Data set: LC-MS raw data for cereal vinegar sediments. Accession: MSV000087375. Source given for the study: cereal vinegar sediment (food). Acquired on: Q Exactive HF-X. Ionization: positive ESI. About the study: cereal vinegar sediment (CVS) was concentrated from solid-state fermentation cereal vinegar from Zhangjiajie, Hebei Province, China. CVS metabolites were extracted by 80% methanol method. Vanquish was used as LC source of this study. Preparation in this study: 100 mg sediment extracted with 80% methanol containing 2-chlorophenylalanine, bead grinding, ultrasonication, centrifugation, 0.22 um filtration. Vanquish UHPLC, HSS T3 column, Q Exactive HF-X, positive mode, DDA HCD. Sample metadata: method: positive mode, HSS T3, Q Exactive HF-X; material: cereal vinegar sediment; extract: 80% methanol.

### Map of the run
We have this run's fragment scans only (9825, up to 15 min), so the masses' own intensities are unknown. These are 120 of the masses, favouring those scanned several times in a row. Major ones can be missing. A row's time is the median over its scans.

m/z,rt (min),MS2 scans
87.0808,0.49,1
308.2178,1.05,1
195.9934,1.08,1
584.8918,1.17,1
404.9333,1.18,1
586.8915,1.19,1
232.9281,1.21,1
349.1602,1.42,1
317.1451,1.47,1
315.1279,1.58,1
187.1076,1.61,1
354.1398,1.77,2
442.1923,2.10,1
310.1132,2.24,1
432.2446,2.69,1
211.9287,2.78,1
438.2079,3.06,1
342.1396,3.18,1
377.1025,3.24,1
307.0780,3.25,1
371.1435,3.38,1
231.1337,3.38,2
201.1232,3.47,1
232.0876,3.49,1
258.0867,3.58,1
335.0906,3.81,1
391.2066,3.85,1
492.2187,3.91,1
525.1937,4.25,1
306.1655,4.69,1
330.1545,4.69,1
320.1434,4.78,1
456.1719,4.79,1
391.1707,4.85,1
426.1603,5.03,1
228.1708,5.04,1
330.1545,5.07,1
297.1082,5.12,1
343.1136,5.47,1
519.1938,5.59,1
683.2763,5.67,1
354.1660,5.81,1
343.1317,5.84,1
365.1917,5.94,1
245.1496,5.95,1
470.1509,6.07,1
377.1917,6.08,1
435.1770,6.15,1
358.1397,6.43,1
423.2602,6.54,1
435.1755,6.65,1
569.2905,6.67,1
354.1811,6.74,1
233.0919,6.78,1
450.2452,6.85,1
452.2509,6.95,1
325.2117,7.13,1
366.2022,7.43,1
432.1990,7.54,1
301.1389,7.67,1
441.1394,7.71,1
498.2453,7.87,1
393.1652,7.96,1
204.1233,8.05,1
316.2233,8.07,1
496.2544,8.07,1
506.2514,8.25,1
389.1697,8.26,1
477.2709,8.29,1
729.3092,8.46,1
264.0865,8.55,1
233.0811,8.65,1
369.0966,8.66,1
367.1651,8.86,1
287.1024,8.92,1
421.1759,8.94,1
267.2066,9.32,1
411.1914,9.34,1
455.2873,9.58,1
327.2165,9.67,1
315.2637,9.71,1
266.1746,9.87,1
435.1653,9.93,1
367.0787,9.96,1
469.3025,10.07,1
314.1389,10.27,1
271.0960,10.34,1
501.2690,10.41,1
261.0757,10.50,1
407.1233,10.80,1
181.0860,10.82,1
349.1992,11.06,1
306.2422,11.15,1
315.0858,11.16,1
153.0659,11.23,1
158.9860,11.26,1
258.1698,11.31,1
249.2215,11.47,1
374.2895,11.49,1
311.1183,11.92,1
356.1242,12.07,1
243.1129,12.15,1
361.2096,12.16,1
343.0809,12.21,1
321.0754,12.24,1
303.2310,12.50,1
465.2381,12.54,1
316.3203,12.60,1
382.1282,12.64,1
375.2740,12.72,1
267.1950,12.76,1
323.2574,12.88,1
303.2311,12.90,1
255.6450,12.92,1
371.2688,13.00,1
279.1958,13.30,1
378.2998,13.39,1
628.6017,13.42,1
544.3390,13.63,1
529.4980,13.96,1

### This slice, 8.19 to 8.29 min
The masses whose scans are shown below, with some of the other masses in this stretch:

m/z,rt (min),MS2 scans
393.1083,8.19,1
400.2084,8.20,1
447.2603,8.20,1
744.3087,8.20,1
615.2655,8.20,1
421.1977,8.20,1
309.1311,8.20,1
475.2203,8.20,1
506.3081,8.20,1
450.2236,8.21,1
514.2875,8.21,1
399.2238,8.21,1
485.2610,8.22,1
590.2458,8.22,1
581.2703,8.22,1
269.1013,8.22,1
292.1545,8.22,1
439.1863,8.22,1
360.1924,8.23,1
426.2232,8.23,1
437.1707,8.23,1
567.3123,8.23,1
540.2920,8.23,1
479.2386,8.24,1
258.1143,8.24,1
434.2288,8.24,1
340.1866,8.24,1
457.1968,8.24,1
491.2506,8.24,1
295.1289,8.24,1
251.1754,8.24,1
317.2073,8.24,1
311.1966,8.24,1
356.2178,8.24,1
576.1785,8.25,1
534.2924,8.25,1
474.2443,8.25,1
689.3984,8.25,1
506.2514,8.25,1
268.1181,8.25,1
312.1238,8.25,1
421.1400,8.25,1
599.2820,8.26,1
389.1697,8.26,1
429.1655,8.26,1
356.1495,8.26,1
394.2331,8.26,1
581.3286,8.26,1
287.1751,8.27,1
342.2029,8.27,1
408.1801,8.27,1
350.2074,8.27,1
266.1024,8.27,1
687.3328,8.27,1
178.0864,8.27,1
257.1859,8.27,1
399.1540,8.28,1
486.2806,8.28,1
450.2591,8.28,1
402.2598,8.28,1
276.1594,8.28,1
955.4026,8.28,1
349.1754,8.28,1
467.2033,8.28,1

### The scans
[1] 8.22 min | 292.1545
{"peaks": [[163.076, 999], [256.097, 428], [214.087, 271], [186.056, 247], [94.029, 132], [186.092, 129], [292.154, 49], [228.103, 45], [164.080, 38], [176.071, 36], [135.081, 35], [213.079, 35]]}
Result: Best ion formula, uncertain: C16H22NO4+. Confidence 0.84.
Peak formulas, by exact mass:
- 292.154 C16H22NO4+ precursor
- 228.103 C14H14NO2+
- 214.087 C13H12NO2+
- 186.092 C12H12NO+ loss of C4H10O3
- 163.076 C10H11O2+ loss of C6H11NO2
- 94.029 C5H4NO+ loss of C11H18O3

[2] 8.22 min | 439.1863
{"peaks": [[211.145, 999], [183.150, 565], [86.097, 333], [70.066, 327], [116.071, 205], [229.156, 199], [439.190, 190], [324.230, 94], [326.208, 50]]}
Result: Tentative formulas, best first: C24H27N2O6+ 0.85. The first would be C24H26N2O6 as [M+H]+. Under C24H27N2O6+: fragment formulas: 211.145 C11H19N2O2+, 183.150 C10H19N2O+, 116.071 C5H10NO2+, 86.097 C5H12N+, 70.066 C4H8N+. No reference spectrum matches.

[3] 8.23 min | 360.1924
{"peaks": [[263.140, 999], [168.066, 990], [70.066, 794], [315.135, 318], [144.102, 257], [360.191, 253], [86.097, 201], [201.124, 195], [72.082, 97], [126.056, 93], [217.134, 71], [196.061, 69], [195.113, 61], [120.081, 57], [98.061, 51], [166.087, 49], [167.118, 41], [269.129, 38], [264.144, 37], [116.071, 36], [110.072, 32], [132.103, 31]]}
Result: Tentatively Pro-Pro-Phe, O=C(O)C(Cc1ccccc1)NC(=O)C1CCCN1C(=O)C1CCCN1 or a related isomer (C19H25N3O4, [M+H]+). Confidence 0.52.
Structure candidates for C19H25N3O4 [M+H]+, most likely first:
- Pro-Pro-Phe, O=C(O)C(Cc1ccccc1)NC(=O)C1CCCN1C(=O)C1CCCN1 (0.20)
- none of these (0.80)
Peak formulas, by exact mass:
- 360.191 C19H26N3O4+ precursor
- 315.135 C17H19N2O4+ loss of C2H7N
- 263.140 C14H19N2O3+ loss of C5H7NO
- 217.134 C13H17N2O+ loss of C6H9NO3
- 201.124 C9H17N2O3+ loss of C10H9NO
- 196.061 C9H10NO4+ loss of C10H16N2
- 195.113 C10H15N2O2+ loss of C9H11NO2
- 168.066 C8H10NO3+ loss of C11H16N2O
- 167.118 C9H15N2O+ loss of C10H11NO3
- 166.087 C9H12NO2+ loss of C10H14N2O2
- 144.102 C7H14NO2+
- 126.056 C6H8NO2+
- 120.081 C8H10N+
- 98.061 C5H8NO+
- 86.097 C5H12N+
- 72.082 C4H10N+
- 70.066 C4H8N+

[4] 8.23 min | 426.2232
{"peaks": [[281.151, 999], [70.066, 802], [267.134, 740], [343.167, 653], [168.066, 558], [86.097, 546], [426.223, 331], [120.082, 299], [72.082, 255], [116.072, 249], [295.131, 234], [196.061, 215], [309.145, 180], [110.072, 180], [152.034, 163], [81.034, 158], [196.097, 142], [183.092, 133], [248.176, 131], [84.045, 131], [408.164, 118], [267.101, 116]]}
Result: C20H32N3O7+; most likely C20H31N3O7 as [M+H]+. No structure assigned. Confidence 0.80.
Peak formulas, by exact mass:
- 426.223 C20H32N3O7+ precursor
- 343.167 C19H23N2O4+
- 309.145 C15H21N2O5+ loss of C5H11NO2
- 295.131 C14H19N2O5+ loss of C6H13NO2
- 281.151 C14H21N2O4+ loss of C6H11NO3
- 267.134 C13H19N2O4+ loss of C7H13NO3
- 196.097 C10H14NO3+
- 196.061 C9H10NO4+
- 183.092 C12H11N2+
- 168.066 C8H10NO3+
- 152.034 C7H6NO3+
- 120.082 C8H10N+
- 116.072 C5H10NO2+
- 110.072 C5H8N3+
- 86.097 C5H12N+
- 84.045 C4H6NO+
- 81.034 C5H5O+
- 72.082 C4H10N+
- 70.066 C4H8N+

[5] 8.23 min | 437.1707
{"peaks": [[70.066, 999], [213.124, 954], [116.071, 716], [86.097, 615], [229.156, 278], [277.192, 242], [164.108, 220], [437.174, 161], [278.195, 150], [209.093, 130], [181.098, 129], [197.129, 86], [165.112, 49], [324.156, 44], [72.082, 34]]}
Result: Fragments with one fitting formula: 164.108 C10H14NO+, 116.071 C5H10NO2+, 86.097 C5H12N+, 70.066 C4H8N+. No confident formula. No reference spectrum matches.

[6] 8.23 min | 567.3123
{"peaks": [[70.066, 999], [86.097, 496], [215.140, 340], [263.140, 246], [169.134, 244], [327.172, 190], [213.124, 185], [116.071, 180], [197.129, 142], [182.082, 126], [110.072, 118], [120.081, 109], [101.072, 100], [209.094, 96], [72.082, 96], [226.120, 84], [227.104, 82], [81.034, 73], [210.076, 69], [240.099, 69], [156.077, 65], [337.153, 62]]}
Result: Fragments with one fitting formula: 156.077 C6H10N3O2+, 120.081 C8H10N+, 116.071 C5H10NO2+, 110.072 C5H8N3+, 101.072 C4H9N2O+, 86.097 C5H12N+, 81.034 C5H5O+, 72.082 C4H10N+, 70.066 C4H8N+. No confident formula. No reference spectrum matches.

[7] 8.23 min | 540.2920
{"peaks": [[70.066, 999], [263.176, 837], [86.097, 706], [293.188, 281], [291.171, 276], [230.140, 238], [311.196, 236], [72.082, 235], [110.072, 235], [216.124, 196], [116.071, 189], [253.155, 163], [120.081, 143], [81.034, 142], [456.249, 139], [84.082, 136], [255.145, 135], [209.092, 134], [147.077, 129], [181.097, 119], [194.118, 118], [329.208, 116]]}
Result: Fragments with one fitting formula: 147.077 C5H11N2O3+, 120.081 C8H10N+, 116.071 C5H10NO2+, 110.072 C5H8N3+, 86.097 C5H12N+, 84.082 C5H10N+, 81.034 C5H5O+, 72.082 C4H10N+, 70.066 C4H8N+. Tentative formulas, best first: C26H42N3O9+ 0.19. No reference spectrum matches.

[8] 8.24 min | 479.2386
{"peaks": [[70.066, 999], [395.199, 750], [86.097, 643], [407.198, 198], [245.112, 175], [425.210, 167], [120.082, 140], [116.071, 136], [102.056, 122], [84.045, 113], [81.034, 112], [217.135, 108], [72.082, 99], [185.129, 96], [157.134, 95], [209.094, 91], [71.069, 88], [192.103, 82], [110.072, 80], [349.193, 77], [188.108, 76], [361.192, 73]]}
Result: Precursor loses 3 H2O to 425.210. Tentative formulas, best first: C24H35N2O8+ 0.70. The first would be C24H34N2O8 as [M+H]+. Under C24H35N2O8+: peaks explained: 425.210 C24H29N2O5+, 407.198 C24H27N2O4+, 395.199 C23H27N2O4+, 361.192 C23H25N2O2+, 349.193 C22H25N2O2+, 217.135 C13H17N2O+, 209.094 C10H13N2O3+, 192.103 C11H14NO2+, 188.108 C12H14NO+, 185.129 C9H17N2O2+, 157.134 C8H17N2O+, 120.082 C8H10N+, 116.071 C5H10NO2+, 102.056 C4H8NO2+, 86.097 C5H12N+, 84.045 C4H6NO+, 81.034 C5H5O+, 72.082 C4H10N+, 70.066 C4H8N+. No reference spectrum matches.

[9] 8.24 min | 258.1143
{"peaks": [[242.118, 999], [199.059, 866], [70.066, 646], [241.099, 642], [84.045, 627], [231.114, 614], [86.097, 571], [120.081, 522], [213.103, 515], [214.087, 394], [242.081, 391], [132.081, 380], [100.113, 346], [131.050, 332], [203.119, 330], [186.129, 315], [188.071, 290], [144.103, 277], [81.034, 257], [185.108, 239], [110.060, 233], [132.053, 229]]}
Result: Fragments with one fitting formula: 132.081 C9H10N+, 120.081 C8H10N+, 110.060 C6H8NO+, 100.113 C6H14N+, 86.097 C5H12N+, 84.045 C4H6NO+, 81.034 C5H5O+, 70.066 C4H8N+. No confident formula. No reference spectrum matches.

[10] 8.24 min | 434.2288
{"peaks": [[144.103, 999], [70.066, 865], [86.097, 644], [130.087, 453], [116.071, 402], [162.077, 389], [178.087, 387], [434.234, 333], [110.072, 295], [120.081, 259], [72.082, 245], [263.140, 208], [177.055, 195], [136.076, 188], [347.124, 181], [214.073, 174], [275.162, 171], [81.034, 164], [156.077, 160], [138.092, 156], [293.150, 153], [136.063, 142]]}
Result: C22H32N3O6+; most likely C22H31N3O6 as [M+H]+. No structure assigned. This scan alone may not settle the call. Confidence 0.80.
Peak formulas, by exact mass:
- 434.234 C22H32N3O6+ precursor
- 347.124 C17H19N2O6+ loss of C5H13N
- 293.150 C15H21N2O4+ loss of C7H11NO2
- 275.162 C12H23N2O5+ loss of C10H9NO
- 263.140 C14H19N2O3+ loss of C8H13NO3
- 178.087 C10H12NO2+
- 177.055 C10H9O3+
- 162.077 C6H12NO4+
- 156.077 C6H10N3O2+
- 144.103 C7H14NO2+
- 138.092 C8H12NO+
- 136.076 C8H10NO+
- 136.063 C7H8N2O+•
- 130.087 C6H12NO2+
- 120.081 C8H10N+
- 116.071 C5H10NO2+
- 110.072 C5H8N3+
- 86.097 C5H12N+
- 81.034 C5H5O+
- 72.082 C4H10N+
- 70.066 C4H8N+

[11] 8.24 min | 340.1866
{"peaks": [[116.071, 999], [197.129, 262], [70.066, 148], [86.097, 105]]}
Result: Tentatively CCC(C)C(NC(=O)C1CCC(=O)N1)C(=O)N1CCCC1C(=O)O or a related isomer (C16H25N3O5, [M+H]+). Confidence 0.60.
Peak formulas, by exact mass:
- 197.129 C10H17N2O2+ loss of C6H9NO3
- 116.071 C5H10NO2+
- 86.097 C5H12N+
- 70.066 C4H8N+

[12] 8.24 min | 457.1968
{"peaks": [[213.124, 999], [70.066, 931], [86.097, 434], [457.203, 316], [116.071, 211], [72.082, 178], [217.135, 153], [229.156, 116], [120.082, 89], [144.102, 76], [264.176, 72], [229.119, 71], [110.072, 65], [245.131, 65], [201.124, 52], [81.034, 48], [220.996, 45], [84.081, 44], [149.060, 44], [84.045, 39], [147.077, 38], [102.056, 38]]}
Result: Tentative formulas, best first: C24H29N2O7+ 0.74. The first would be C24H28N2O7 as [M+H]+. Under C24H29N2O7+: peaks explained: 264.176 C19H22N+, 229.156 C11H21N2O3+, 229.119 C10H17N2O4+, 217.135 C13H17N2O+, 213.124 C10H17N2O3+, 201.124 C9H17N2O3+, 149.060 C9H9O2+, 144.102 C7H14NO2+, 120.082 C8H10N+, 116.071 C5H10NO2+, 86.097 C5H12N+, 84.081 C5H10N+, 81.034 C5H5O+, 72.082 C4H10N+, 70.066 C4H8N+. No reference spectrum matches.

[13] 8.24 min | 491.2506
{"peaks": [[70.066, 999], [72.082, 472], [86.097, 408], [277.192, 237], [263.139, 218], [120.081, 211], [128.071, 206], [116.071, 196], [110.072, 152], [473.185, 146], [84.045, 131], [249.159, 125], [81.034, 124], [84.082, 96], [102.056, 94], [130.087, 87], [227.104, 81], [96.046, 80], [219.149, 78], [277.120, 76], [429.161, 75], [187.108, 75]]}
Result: Best ion formula, uncertain: C24H35N4O7+. This spectrum alone may not be enough to confirm it. Confidence 0.56.
Peak formulas, by exact mass:
- 277.192 C16H25N2O2+
- 277.120 C14H17N2O4+
- 263.139 C14H19N2O3+
- 227.104 C10H15N2O4+
- 187.108 C8H15N2O3+
- 130.087 C6H12NO2+
- 128.071 C6H10NO2+
- 120.081 C8H10N+
- 116.071 C5H10NO2+
- 110.072 C5H8N3+
- 102.056 C4H8NO2+
- 96.046 C5H6NO+
- 86.097 C5H12N+
- 84.082 C5H10N+
- 84.045 C4H6NO+
- 81.034 C5H5O+
- 72.082 C4H10N+
- 70.066 C4H8N+

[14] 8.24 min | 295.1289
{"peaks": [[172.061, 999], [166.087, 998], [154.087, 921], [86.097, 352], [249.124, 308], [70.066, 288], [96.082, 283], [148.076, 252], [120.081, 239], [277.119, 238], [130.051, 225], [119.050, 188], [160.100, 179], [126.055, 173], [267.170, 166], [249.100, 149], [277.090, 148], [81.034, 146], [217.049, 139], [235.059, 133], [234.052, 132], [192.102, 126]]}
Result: Ion formula C14H19N2O5+; adduct and structure open. Confidence 1.00.
Peak formulas, by exact mass:
- 277.119 C14H17N2O4+ loss of H2O
- 249.124 C13H17N2O3+ loss of CH2O2
- 249.100 C13H15NO4+•
- 192.102 C11H14NO2+ loss of C3H5NO3
- 172.061 C7H10NO4+ loss of C7H9NO
- 166.087 C9H12NO2+ loss of C5H7NO3
- 160.100 C10H12N2+•
- 154.087 C8H12NO2+ loss of C6H7NO3
- 148.076 C9H10NO+ loss of C5H9NO4
- 130.051 C5H8NO3+ loss of C9H11NO2
- 126.055 C6H8NO2+ loss of C8H11NO3
- 120.081 C8H10N+ loss of C6H9NO5
- 119.050 C8H7O+ loss of C6H12N2O4
- 96.082 C6H10N+ loss of C8H9NO5
- 86.097 C5H12N+
- 81.034 C5H5O+
- 70.066 C4H8N+

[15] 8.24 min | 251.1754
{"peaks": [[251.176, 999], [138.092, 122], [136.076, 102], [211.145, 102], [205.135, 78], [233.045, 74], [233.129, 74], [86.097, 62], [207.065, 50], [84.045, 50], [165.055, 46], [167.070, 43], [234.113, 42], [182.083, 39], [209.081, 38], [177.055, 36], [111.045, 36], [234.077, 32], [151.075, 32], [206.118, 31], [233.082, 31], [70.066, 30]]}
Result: Best ion formula, uncertain: C14H23N2O2+. Confidence 0.85.
Peak formulas, by exact mass:
- 251.176 C14H23N2O2+ precursor
- 211.145 C11H19N2O2+ loss of C3H4
- 206.118 C12H16NO2+ loss of C2H7N
- 205.135 C12H17N2O+ loss of C2H6O
- 151.075 C9H11O2+ loss of C5H12N2
- 138.092 C8H12NO+ loss of C6H11NO
- 136.076 C8H10NO+ loss of C6H13NO
- 111.045 C6H7O2+ loss of C8H16N2
- 86.097 C5H12N+ loss of C9H11NO2
- 84.045 C4H6NO+ loss of C10H17NO
- 70.066 C4H8N+ loss of C10H15NO2

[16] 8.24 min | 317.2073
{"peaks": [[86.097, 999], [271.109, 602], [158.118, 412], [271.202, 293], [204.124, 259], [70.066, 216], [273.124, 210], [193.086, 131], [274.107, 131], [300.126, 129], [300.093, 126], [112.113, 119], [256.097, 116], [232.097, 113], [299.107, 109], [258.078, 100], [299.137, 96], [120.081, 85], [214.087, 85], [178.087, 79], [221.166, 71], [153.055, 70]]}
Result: Best ion formula, uncertain: C15H29N2O5+. Confidence 0.56.
Peak formulas, by exact mass:
- 271.202 C14H27N2O3+ loss of CH2O2
- 221.166 C13H21N2O+
- 204.124 C9H18NO4+ loss of C6H11NO
- 158.118 C8H16NO2+ loss of C7H13NO3
- 153.055 C8H9O3+
- 120.081 C8H10N+
- 112.113 C7H14N+
- 86.097 C5H12N+
- 70.066 C4H8N+

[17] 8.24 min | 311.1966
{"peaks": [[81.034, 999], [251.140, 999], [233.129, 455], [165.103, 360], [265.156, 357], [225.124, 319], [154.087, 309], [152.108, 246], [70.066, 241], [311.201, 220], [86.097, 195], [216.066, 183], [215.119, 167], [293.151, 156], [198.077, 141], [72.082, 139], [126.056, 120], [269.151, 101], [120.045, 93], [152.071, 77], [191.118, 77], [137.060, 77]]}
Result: Best ion formula, uncertain: C16H27N2O4+. This spectrum alone may not be enough to confirm it. Confidence 0.66.
Peak formulas, by exact mass:
- 311.201 C16H27N2O4+ precursor
- 269.151 C13H21N2O4+ loss of C3H6
- 265.156 C14H21N2O3+ loss of C2H6O
- 251.140 C13H19N2O3+ loss of C3H8O
- 233.129 C13H17N2O2+
- 225.124 C11H17N2O3+ loss of C5H10O
- 215.119 C13H15N2O+
- 198.077 C9H12NO4+ loss of C7H15N
- 191.118 C11H15N2O+ loss of C5H12O3
- 165.103 C9H13N2O+ loss of C7H14O3
- 154.087 C8H12NO2+ loss of C8H15NO2
- 152.108 C9H14NO+ loss of C7H13NO3
- 152.071 C8H10NO2+ loss of C8H17NO2
- 137.060 C8H9O2+ loss of C8H18N2O2
- 126.056 C6H8NO2+ loss of C10H19NO2
- 120.045 C7H6NO+ loss of C9H21NO3
- 86.097 C5H12N+
- 81.034 C5H5O+
- 72.082 C4H10N+
- 70.066 C4H8N+

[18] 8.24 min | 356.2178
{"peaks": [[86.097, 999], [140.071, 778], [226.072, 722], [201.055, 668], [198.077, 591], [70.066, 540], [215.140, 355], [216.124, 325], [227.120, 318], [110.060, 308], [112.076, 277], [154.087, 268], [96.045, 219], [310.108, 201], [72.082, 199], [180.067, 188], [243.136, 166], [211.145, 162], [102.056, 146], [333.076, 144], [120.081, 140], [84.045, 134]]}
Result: C17H30N3O5+; most likely C17H29N3O5 as [M+H]+. No structure assigned. Confidence 0.82.
Peak formulas, by exact mass:
- 243.136 C11H19N2O4+ loss of C6H11NO
- 226.072 C10H12NO5+ loss of C7H18N2
- 216.124 C10H18NO4+ loss of C7H12N2O
- 215.140 C10H19N2O3+ loss of C7H11NO2
- 211.145 C11H19N2O2+ loss of C6H11NO3
- 198.077 C9H12NO4+ loss of C8H18N2O
- 180.067 C9H10NO3+ loss of C8H20N2O2
- 154.087 C8H12NO2+
- 140.071 C7H10NO2+
- 120.081 C8H10N+
- 112.076 C6H10NO+
- 110.060 C6H8NO+
- 102.056 C4H8NO2+
- 96.045 C5H6NO+
- 86.097 C5H12N+
- 84.045 C4H6NO+
- 72.082 C4H10N+
- 70.066 C4H8N+

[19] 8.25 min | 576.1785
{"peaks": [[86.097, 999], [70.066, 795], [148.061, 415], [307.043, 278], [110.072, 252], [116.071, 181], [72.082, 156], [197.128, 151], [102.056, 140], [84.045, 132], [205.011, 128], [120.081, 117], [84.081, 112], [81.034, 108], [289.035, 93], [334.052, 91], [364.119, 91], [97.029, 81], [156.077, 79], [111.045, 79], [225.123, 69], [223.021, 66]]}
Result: Fragments with one fitting formula: 156.077 C6H10N3O2+, 148.061 C5H10NO4+, 120.081 C8H10N+, 116.071 C5H10NO2+, 111.045 C6H7O2+, 110.072 C5H8N3+, 102.056 C4H8NO2+, 97.029 C5H5O2+, 86.097 C5H12N+, 84.081 C5H10N+, 84.045 C4H6NO+, 81.034 C5H5O+, 72.082 C4H10N+, 70.066 C4H8N+. No confident formula. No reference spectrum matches.

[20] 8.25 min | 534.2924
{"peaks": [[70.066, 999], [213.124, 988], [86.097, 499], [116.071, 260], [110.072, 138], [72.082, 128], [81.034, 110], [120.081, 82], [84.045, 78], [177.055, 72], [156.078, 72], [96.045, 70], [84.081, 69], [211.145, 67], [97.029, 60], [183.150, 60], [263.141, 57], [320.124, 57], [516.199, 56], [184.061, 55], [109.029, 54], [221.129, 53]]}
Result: Best ion formula, uncertain: C26H40N5O7+. Confidence 0.60.
Peak formulas, by exact mass:
- 263.141 C14H19N2O3+
- 221.129 C12H17N2O2+
- 213.124 C10H17N2O3+
- 211.145 C11H19N2O2+
- 184.061 C8H10NO4+
- 183.150 C10H19N2O+
- 177.055 C10H9O3+
- 156.078 C6H10N3O2+
- 120.081 C8H10N+
- 116.071 C5H10NO2+
- 110.072 C5H8N3+
- 109.029 C6H5O2+
- 97.029 C5H5O2+
- 96.045 C5H6NO+
- 86.097 C5H12N+
- 84.081 C5H10N+
- 84.045 C4H6NO+
- 81.034 C5H5O+
- 72.082 C4H10N+
- 70.066 C4H8N+

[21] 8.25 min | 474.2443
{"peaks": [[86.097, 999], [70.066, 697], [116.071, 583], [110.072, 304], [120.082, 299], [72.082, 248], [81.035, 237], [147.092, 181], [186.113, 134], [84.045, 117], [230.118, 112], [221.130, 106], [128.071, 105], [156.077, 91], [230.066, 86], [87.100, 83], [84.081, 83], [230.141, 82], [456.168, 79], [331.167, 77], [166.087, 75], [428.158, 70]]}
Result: Fragments with one fitting formula: 166.087 C9H12NO2+, 156.077 C6H10N3O2+, 147.092 C9H11N2+, 128.071 C6H10NO2+, 120.082 C8H10N+, 116.071 C5H10NO2+, 110.072 C5H8N3+, 86.097 C5H12N+, 84.081 C5H10N+, 84.045 C4H6NO+, 81.035 C5H5O+, 72.082 C4H10N+, 70.066 C4H8N+. Tentative formulas, best first: C21H36N3O9+ 0.36. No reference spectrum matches.

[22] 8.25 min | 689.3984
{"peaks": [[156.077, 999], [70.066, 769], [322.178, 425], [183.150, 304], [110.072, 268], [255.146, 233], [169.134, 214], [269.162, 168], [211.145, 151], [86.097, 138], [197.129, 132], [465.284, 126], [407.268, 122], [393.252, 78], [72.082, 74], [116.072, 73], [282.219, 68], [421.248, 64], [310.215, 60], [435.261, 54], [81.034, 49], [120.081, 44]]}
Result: Fragments with one fitting formula: 169.134 C9H17N2O+, 156.077 C6H10N3O2+, 116.072 C5H10NO2+, 110.072 C5H8N3+, 86.097 C5H12N+, 72.082 C4H10N+, 70.066 C4H8N+. No confident formula. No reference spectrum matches.

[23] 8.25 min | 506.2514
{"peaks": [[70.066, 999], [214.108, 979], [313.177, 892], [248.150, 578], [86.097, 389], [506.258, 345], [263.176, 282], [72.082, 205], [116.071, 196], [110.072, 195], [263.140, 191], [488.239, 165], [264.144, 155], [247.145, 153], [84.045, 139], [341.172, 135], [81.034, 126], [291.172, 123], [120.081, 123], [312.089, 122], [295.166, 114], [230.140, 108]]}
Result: Fragments with one fitting formula: 120.081 C8H10N+, 116.071 C5H10NO2+, 110.072 C5H8N3+, 86.097 C5H12N+, 84.045 C4H6NO+, 81.034 C5H5O+, 72.082 C4H10N+, 70.066 C4H8N+. Tentative formulas, best first: C22H40N3O8S+ 0.09. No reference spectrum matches.

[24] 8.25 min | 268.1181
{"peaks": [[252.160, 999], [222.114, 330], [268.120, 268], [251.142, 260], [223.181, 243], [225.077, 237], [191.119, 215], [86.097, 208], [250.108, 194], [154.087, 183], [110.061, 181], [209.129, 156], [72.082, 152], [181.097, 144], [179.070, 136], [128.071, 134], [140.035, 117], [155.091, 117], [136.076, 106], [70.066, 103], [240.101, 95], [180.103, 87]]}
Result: C13H18NO5+; most likely C13H17NO5 as [M+H]+. No structure assigned.

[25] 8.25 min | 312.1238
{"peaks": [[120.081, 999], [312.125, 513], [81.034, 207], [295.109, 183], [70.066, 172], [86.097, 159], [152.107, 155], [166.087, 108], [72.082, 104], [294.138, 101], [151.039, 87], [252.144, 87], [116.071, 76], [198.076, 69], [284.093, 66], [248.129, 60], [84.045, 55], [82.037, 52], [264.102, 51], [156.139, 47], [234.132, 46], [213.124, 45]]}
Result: Best ion formula, uncertain: C18H18NO4+. Confidence 0.52.
Peak formulas, by exact mass:
- 312.125 C18H18NO4+ precursor
- 284.093 C16H14NO4+ loss of C2H4
- 166.087 C9H12NO2+ loss of C9H6O2
- 151.039 C8H7O3+ loss of C10H11NO
- 120.081 C8H10N+ loss of C10H8O4
- 116.071 C5H10NO2+ loss of C13H8O2
- 84.045 C4H6NO+
- 81.034 C5H5O+
- 72.082 C4H10N+
- 70.066 C4H8N+

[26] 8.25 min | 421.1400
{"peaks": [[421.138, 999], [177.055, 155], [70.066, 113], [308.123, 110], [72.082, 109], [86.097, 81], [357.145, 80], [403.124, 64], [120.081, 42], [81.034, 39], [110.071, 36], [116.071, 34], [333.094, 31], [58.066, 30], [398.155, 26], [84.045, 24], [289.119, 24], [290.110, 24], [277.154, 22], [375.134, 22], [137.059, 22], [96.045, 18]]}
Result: Fragments with one fitting formula: 120.081 C8H10N+, 116.071 C5H10NO2+, 96.045 C5H6NO+, 86.097 C5H12N+, 84.045 C4H6NO+, 81.034 C5H5O+, 72.082 C4H10N+, 70.066 C4H8N+, 58.066 C3H8N+. No confident formula. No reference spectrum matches.

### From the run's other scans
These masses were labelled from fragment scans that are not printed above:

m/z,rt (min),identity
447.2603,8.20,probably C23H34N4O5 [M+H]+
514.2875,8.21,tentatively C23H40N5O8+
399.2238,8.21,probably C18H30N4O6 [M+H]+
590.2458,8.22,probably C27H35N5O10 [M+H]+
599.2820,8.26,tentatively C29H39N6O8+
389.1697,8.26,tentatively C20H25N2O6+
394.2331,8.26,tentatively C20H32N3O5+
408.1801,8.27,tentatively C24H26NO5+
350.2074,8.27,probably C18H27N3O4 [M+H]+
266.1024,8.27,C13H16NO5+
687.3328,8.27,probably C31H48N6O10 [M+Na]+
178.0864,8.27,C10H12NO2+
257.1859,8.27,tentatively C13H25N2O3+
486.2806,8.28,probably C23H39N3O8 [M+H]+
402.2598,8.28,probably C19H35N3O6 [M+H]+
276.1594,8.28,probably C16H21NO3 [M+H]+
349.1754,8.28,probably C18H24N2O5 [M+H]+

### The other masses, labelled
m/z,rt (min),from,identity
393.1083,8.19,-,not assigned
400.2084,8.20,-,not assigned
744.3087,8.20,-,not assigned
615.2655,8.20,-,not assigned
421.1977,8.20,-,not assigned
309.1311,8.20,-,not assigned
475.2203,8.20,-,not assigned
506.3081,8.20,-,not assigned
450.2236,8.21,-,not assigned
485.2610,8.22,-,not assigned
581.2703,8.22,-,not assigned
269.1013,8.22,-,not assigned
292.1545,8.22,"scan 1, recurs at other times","tentatively C16H22NO4+ (perhaps background, or a peak's tail)"
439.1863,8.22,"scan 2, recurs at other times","not assigned (perhaps background, or a peak's tail)"
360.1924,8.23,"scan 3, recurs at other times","tentatively Pro-Pro-Phe or an isomer, C19H25N3O4 [M+H]+ (perhaps background, or a peak's tail)"
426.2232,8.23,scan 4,probably C20H31N3O7 [M+H]+
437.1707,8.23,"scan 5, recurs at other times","not assigned (perhaps background, or a peak's tail)"
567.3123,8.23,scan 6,not assigned
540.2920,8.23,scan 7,not assigned
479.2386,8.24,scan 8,not assigned
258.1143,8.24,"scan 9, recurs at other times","not assigned (perhaps background, or a peak's tail)"
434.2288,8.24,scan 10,probably C22H31N3O6 [M+H]+
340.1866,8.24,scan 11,"tentatively CCC(C)C(NC(=O)C1CCC(=O)N1)C(=O)N1CCCC1C(=O)O or an isomer, C16H25N3O5 [M+H]+"
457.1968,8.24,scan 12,not assigned
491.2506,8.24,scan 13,tentatively C24H35N4O7+
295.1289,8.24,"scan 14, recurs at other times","C14H19N2O5+ (perhaps background, or a peak's tail)"
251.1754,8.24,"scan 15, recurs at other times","tentatively C14H23N2O2+ (perhaps background, or a peak's tail)"
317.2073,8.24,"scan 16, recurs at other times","tentatively C15H29N2O5+ (perhaps background, or a peak's tail)"
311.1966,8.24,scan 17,tentatively C16H27N2O4+
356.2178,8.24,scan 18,probably C17H29N3O5 [M+H]+
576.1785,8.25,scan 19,not assigned
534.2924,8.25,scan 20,tentatively C26H40N5O7+
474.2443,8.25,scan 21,not assigned
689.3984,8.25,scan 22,not assigned
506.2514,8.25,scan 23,not assigned
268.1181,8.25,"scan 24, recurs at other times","probably C13H17NO5 [M+H]+ (perhaps background, or a peak's tail)"
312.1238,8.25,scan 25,tentatively C18H18NO4+
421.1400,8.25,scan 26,not assigned
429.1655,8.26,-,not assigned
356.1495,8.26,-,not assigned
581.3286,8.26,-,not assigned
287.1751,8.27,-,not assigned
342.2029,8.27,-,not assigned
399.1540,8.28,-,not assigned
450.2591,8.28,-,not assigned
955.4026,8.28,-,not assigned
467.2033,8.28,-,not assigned